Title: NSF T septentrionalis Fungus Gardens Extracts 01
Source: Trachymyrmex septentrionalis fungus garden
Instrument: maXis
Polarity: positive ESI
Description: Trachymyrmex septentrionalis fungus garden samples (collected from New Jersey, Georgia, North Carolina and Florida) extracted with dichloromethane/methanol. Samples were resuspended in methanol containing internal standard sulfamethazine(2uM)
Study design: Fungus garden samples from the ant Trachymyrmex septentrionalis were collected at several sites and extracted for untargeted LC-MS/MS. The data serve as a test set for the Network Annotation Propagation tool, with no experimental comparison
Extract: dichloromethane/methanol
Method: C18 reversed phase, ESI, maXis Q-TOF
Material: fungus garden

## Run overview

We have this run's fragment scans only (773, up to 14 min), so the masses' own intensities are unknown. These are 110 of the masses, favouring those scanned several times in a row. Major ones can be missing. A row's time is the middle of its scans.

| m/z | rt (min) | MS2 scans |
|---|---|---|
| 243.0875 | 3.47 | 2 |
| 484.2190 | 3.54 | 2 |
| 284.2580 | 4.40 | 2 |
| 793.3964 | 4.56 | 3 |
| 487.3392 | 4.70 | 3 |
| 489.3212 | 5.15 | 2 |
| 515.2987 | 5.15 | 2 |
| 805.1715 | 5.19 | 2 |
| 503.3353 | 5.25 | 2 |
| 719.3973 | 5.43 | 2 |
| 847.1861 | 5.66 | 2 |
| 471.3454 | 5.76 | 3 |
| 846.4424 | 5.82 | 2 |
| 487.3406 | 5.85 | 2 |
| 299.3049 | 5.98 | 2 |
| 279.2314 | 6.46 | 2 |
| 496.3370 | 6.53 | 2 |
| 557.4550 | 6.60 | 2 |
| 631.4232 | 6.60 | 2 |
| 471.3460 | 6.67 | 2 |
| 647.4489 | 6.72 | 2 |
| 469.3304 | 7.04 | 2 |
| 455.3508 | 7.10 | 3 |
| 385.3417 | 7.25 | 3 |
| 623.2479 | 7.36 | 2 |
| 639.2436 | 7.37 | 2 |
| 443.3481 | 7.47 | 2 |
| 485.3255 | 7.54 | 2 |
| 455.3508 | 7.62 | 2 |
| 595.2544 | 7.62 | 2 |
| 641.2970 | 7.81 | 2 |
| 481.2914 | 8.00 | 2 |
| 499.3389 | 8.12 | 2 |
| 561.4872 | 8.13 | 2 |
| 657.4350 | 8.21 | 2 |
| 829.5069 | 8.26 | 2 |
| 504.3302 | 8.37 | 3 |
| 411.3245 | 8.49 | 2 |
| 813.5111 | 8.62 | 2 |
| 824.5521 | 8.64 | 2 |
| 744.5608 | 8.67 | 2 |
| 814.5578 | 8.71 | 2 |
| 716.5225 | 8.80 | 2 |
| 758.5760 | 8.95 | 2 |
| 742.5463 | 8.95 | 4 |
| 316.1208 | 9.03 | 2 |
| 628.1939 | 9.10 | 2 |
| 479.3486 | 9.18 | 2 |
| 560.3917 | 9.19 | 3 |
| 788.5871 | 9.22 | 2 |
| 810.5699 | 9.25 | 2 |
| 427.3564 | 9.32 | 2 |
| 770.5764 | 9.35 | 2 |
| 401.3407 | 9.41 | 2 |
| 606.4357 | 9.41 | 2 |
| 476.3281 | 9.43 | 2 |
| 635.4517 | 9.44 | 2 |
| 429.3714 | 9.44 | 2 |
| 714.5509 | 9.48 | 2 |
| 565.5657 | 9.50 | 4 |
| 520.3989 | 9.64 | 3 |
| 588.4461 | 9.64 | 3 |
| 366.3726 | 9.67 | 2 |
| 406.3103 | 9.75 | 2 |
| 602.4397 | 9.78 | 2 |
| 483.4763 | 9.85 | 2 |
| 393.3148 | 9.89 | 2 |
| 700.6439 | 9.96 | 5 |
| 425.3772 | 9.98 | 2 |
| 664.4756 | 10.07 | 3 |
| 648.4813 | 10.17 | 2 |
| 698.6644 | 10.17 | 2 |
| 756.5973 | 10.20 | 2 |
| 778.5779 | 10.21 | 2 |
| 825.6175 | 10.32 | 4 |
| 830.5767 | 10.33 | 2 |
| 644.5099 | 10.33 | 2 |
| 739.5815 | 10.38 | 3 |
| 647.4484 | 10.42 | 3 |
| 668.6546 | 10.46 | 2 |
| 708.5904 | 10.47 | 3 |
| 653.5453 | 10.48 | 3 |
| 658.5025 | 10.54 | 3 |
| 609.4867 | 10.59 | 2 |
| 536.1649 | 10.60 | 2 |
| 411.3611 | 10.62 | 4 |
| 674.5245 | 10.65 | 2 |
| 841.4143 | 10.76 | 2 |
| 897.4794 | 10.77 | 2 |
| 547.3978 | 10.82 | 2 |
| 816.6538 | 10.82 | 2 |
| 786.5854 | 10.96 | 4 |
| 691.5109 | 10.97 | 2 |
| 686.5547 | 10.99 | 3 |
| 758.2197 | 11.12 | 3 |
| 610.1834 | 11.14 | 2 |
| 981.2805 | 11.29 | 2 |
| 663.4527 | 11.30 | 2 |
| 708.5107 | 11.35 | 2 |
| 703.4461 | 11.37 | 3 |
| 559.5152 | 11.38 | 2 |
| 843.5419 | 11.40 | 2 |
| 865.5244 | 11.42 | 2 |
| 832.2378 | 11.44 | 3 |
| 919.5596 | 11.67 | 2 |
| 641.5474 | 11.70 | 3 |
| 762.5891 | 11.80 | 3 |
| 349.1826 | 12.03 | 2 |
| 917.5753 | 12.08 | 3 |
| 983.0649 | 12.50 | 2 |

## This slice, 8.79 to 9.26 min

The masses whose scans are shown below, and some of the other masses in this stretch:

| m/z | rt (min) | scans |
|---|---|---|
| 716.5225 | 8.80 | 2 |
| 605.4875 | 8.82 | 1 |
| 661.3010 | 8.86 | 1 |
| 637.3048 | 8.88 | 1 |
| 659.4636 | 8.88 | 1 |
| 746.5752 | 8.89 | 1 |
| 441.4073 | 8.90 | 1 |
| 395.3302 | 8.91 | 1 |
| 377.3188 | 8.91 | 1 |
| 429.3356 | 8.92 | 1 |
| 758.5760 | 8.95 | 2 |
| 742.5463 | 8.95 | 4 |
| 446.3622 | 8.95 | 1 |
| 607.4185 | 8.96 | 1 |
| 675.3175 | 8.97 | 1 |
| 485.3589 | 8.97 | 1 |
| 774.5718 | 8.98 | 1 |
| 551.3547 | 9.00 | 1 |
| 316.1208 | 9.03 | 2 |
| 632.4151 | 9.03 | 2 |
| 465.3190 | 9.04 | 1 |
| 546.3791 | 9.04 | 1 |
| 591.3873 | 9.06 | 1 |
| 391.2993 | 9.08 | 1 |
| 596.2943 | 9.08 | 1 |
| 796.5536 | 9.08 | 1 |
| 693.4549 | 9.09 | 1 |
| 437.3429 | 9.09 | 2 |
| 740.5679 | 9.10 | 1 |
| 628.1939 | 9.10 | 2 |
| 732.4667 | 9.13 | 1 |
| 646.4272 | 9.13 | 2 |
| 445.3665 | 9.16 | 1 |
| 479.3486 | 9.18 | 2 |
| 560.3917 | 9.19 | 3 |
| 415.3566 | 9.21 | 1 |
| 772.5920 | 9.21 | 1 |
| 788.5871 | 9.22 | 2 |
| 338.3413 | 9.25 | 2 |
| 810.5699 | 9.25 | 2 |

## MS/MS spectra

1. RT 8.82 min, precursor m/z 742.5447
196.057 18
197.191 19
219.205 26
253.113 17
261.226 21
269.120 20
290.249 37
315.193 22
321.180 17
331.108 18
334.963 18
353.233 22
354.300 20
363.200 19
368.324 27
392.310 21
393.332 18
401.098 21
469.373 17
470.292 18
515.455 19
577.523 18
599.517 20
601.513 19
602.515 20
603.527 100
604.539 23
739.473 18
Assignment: Tentative composition C41H76NO10+. This scan alone may not settle the call.

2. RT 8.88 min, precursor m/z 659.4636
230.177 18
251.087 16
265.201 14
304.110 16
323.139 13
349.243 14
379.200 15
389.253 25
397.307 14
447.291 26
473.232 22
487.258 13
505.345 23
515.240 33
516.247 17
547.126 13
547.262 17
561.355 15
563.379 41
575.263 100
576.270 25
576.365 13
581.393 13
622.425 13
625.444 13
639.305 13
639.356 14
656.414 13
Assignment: Tentative composition C36H68O8P+. This ion alone may not settle the call. Much of the strong signal is not assigned to this ion.

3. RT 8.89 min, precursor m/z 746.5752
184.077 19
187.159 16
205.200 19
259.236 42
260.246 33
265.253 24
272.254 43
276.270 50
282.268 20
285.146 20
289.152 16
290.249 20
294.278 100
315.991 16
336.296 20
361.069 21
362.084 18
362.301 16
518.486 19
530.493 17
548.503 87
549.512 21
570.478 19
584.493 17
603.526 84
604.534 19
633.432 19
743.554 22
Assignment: The ion is C41H80NO10+. This scan alone may not settle the call.

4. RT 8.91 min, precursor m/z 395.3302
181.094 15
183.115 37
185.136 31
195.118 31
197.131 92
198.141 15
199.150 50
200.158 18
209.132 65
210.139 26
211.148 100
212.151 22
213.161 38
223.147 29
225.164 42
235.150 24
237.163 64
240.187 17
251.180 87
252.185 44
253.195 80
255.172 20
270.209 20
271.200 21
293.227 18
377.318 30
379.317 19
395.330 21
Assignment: The ion is C28H43O+. This scan alone may not settle the call. Confidence 0.96.
Structure candidates, most likely first:
  Cerevisterol, CC(C)C(C)C=CC(C)C1CCC2C3=CC(O)C4(O)CC(O)CCC4(C)C3CCC21C as [M+H-2H2O]+ (0.21)
  dehydroergosterol, CC(C)C(C)C=CC(C)C1CCC2C3=CC=C4CC(O)CCC4(C)C3=CCC21C as [M+H]+ (0.15)
  Ergosta-4,6,8,22E-tetraen-11beta-OL, CC(C)C(C)C=CC(C)C1CCC2C3=C(C(O)CC21C)C1(C)CCCC=C1C=C3 as [M+H]+ (0.11)
  CC(C)C(C)C=CC(C)C1CCC2C3=CC(O)C45CC4CCC5(C)C3=CCC21C as [M+H]+ (0.09)
  CC(C)C(C)C=CC(C)C1CCC2C3=CC=C4CC(O)C=CC4(C)C3CCC21C as [M+H]+ (0.04)
  not listed (0.40)
Peaks:
  m/z 197.131 C15H17+
  m/z 198.141 C15H18+•
  m/z 209.132 C16H17+
  m/z 211.148 C16H19+
  m/z 225.164 C17H21+
  m/z 237.163 C18H21+
  m/z 240.187 C18H24+•
  m/z 251.180 C19H23+
  m/z 253.195 C19H25+
  m/z 293.227 C22H29+
  m/z 377.318 C28H41+ (loss of H2O)
  m/z 395.330 precursor

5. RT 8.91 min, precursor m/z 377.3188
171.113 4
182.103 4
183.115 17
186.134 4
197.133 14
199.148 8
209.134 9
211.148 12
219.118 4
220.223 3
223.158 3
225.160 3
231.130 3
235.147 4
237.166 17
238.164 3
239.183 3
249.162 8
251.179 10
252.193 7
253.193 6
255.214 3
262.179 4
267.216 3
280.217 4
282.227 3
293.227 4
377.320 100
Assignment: Tentative composition C28H41+. This scan alone may not settle the call.

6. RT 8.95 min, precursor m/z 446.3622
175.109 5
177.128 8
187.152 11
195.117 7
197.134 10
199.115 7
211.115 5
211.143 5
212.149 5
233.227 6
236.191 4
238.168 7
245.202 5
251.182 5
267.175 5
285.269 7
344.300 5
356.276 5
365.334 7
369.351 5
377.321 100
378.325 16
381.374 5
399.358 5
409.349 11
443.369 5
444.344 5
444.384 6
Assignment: The ion is C28H48NO3+.

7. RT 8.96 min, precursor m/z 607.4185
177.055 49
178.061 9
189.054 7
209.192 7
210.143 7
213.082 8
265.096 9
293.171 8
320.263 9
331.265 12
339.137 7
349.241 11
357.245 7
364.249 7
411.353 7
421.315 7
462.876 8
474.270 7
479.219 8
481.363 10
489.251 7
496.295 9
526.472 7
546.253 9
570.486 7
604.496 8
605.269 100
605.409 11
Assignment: The ion is C35H59O8+. This scan alone may not settle the call.

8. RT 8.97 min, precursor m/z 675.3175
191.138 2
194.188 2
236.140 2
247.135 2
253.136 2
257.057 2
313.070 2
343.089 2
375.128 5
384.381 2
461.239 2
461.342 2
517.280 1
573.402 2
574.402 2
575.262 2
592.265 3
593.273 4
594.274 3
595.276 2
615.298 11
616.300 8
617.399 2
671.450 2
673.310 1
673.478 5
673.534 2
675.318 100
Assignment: Tentative composition C40H43N4O6+. This scan alone may not settle the call.

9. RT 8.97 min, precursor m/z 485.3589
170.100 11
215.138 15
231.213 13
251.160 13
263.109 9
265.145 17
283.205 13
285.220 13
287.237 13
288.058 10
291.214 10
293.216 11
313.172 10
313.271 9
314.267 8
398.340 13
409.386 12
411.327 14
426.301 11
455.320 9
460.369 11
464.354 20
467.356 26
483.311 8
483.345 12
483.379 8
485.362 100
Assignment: Tentative composition C29H50NaO4+. This ion alone may not settle the call.

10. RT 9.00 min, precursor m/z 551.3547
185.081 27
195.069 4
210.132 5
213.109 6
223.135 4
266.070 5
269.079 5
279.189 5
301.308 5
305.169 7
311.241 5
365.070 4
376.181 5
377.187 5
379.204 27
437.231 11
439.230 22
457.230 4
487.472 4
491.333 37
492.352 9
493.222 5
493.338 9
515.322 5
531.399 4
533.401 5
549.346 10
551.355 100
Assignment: Tentative composition C29H52NaO8+. This scan alone may not settle the call.

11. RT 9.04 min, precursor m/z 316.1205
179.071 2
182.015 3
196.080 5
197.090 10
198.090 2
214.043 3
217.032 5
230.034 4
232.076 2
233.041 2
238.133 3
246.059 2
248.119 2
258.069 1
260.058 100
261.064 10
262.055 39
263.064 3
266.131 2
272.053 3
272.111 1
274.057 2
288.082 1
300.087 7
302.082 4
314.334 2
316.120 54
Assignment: [M+H]+ of C17H18ClN3O; best candidate, uncertain: Bumetrizole, Cc1cc(-n2nc3ccc(Cl)cc3n2)c(O)c(C(C)(C)C)c1. This scan alone may not settle the call. Confidence 0.58.
Structure candidates for C17H18ClN3O [M+H]+, most likely first:
  Bumetrizole, Cc1cc(-n2nc3ccc(Cl)cc3n2)c(O)c(C(C)(C)C)c1 (0.58)
  not listed (0.42)
Peaks:
  m/z 260.058 C13H11ClN3O+ (loss of C4H8)
  m/z 316.120 precursor

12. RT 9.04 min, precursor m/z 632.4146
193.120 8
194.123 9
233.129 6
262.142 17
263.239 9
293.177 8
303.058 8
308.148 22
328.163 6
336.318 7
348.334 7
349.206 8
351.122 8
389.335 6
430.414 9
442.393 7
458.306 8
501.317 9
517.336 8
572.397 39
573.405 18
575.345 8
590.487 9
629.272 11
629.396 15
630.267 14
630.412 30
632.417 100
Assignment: Tentative composition C36H58NO8+. This scan alone may not settle the call.

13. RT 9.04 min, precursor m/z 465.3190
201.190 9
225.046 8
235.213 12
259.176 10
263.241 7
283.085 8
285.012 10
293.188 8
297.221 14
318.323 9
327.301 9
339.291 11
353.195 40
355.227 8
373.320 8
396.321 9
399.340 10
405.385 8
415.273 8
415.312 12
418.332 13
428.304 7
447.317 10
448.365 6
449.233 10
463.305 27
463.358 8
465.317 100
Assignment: Tentative composition C25H46NaO6+. This scan alone may not settle the call.

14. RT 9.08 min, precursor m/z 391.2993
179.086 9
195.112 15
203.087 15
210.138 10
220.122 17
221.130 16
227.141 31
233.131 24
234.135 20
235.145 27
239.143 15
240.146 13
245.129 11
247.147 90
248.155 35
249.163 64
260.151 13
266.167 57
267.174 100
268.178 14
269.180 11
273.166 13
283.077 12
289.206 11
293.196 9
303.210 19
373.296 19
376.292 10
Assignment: Tentative composition C28H39O+. Confidence 0.57.
Peaks:
  m/z 179.086 C14H11+
  m/z 233.131 C18H17+
  m/z 239.143 C17H19O+
  m/z 247.147 C19H19+
  m/z 248.155 C19H20+•
  m/z 249.163 C19H21+
  m/z 266.167 C19H22O+•
  m/z 267.174 C19H23O+
  m/z 303.210 C23H27+ (loss of C5H12O)

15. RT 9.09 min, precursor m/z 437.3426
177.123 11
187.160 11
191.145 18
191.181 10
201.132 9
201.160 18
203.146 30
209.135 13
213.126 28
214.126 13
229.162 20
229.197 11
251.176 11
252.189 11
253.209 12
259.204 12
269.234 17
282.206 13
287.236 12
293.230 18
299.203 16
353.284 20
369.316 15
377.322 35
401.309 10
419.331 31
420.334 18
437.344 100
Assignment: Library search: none. No formula scored well. Mass differences fit H2O to 419.331, C2H4O2 to 377.322.

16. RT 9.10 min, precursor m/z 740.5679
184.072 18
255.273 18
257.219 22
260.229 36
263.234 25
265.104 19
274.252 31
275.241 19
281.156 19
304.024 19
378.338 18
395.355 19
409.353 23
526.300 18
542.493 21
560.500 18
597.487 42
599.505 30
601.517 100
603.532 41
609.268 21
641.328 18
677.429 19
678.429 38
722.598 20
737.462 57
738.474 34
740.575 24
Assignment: Tentative composition C42H78NO9+. This scan alone may not settle the call.

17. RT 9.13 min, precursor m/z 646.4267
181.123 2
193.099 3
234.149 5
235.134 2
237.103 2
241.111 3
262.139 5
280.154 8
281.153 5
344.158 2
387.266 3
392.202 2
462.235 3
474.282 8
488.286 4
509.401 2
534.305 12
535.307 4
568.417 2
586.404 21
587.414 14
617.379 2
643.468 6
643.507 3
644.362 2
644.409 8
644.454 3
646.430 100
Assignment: Tentative composition C35H61NNaO8+. This scan alone may not settle the call.

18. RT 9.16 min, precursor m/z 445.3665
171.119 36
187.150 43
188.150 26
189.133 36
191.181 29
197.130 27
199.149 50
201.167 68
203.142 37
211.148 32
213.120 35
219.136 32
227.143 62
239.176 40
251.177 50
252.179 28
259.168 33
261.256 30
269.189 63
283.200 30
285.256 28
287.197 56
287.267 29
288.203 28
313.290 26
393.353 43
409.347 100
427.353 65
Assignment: The ion is C29H49O3+. Much of the strong signal is not assigned to this ion.

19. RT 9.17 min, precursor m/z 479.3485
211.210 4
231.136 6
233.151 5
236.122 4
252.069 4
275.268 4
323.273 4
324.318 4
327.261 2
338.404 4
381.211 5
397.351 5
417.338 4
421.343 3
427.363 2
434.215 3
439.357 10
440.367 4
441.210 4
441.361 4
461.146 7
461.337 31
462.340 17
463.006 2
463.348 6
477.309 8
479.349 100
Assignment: Tentative composition C30H48NaO3+.

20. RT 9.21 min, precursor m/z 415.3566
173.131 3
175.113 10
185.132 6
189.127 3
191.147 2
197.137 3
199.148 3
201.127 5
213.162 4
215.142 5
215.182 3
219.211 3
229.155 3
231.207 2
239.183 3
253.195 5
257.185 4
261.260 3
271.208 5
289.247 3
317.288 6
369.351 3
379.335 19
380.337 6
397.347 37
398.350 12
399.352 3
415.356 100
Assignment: The ion is C28H47O2+. This scan alone may not settle the call. Confidence 0.95.
Structure candidates for C28H46O2 [M+H]+, most likely first:
  CC(C)C(C)CC(O)C(C)C1CCC2C3=CC=C4CC(O)CCC4(C)C3CCC21C (0.31)
  CC(C)C(C)CCC(C)C1CCC2C3=CC4OC45CC(O)CCC5(C)C3CCC21C (0.04)
  CC(C)CCCC(C)C1CCC2C3CCC4C5(CO5)C(=O)CCC4(C)C3CCC12C (0.04)
  not listed (0.61)
Peaks:
  m/z 173.131 C13H17+
  m/z 185.132 C14H17+
  m/z 189.127 C13H17O+
  m/z 199.148 C15H19+
  m/z 201.127 C14H17O+
  m/z 215.142 C15H19O+
  m/z 219.211 C16H27+
  m/z 369.351 C27H45+ (loss of CH2O2)
  m/z 379.335 C28H43+ (loss of 2 H2O)
  m/z 397.347 C28H45O+ (loss of H2O)
  m/z 415.356 precursor

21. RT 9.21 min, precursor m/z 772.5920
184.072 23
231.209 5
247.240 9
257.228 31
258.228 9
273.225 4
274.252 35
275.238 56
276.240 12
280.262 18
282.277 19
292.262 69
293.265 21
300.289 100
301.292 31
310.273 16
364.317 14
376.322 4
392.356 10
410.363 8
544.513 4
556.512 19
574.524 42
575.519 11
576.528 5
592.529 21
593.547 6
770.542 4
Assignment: Probably HexCer 37:2;O4, C43H81NO10, as [M+H]+. Confidence 0.82.
Peaks:
  m/z 274.252 C19H32N+
  m/z 275.238 C19H31O+
  m/z 280.262 C18H34NO+
  m/z 292.262 C19H34NO+
  m/z 300.289 C18H38NO2+
  m/z 310.273 C19H36NO2+
  m/z 376.322 C24H42NO2+
  m/z 410.363 C25H48NO3+
  m/z 575.519 C41H67O+
  m/z 592.529 C37H70NO4+
  m/z 593.547 C38H73O4+

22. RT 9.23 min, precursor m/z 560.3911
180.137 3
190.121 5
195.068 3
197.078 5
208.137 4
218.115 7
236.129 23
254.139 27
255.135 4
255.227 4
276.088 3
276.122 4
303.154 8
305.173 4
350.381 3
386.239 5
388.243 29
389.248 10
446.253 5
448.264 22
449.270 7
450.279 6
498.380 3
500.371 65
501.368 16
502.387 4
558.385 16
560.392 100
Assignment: Tentative composition C31H55NNaO6+. This scan alone may not settle the call.

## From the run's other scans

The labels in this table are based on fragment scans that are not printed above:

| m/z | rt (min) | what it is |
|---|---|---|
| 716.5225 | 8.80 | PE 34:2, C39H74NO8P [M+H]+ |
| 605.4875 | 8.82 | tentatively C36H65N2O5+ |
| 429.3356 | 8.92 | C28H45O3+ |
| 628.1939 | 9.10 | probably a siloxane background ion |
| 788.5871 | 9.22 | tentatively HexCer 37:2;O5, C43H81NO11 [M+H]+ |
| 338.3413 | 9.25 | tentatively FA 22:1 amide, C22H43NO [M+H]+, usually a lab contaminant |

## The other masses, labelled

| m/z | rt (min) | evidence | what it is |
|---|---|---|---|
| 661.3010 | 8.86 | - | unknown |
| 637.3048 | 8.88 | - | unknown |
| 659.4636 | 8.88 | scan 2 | tentatively C36H68O8P+ (the spectrum may be mixed) |
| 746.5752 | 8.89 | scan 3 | probably C41H80NO10+ |
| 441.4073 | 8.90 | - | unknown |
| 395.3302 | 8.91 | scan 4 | probably C28H43O+ |
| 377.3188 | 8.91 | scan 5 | tentatively C28H41+ |
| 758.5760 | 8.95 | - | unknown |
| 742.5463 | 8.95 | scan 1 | tentatively C41H76NO10+ |
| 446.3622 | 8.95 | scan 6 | probably C28H48NO3+ |
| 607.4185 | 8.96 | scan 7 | probably C35H59O8+ |
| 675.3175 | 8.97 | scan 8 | tentatively C40H43N4O6+ |
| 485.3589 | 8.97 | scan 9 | tentatively C29H50NaO4+ |
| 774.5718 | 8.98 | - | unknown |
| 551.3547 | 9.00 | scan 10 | tentatively C29H52NaO8+ |
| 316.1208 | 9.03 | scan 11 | tentatively Bumetrizole, C17H18ClN3O [M+H]+, usually a lab contaminant |
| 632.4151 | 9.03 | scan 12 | tentatively C36H58NO8+ |
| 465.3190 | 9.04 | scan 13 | tentatively C25H46NaO6+ |
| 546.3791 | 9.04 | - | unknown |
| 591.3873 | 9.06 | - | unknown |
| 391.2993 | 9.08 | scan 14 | tentatively C28H39O+ |
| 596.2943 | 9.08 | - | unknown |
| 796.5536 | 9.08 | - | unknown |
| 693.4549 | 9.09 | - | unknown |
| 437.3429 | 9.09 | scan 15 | unknown |
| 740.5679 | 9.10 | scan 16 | tentatively C42H78NO9+ |
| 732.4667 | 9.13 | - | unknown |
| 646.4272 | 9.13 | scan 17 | tentatively C35H61NNaO8+ |
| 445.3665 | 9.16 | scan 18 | probably C29H49O3+ (the spectrum may be mixed) |
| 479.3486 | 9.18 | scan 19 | tentatively C30H48NaO3+ |
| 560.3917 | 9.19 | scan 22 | tentatively C31H55NNaO6+ |
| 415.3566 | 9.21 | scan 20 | probably C28H47O2+ |
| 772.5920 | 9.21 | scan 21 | likely HexCer 37:2;O4, C43H81NO10 [M+H]+ |
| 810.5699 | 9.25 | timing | probably [M+Na]+ of the molecule that gives 788.5871 (tentatively HexCer 37:2;O5) |

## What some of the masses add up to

- At 9.22 min, 2 masses probably come from one molecule, tentatively HexCer 37:2;O5 (C43H81NO11): 788.5871 [M+H]+ and 810.5699 [M+Na]+.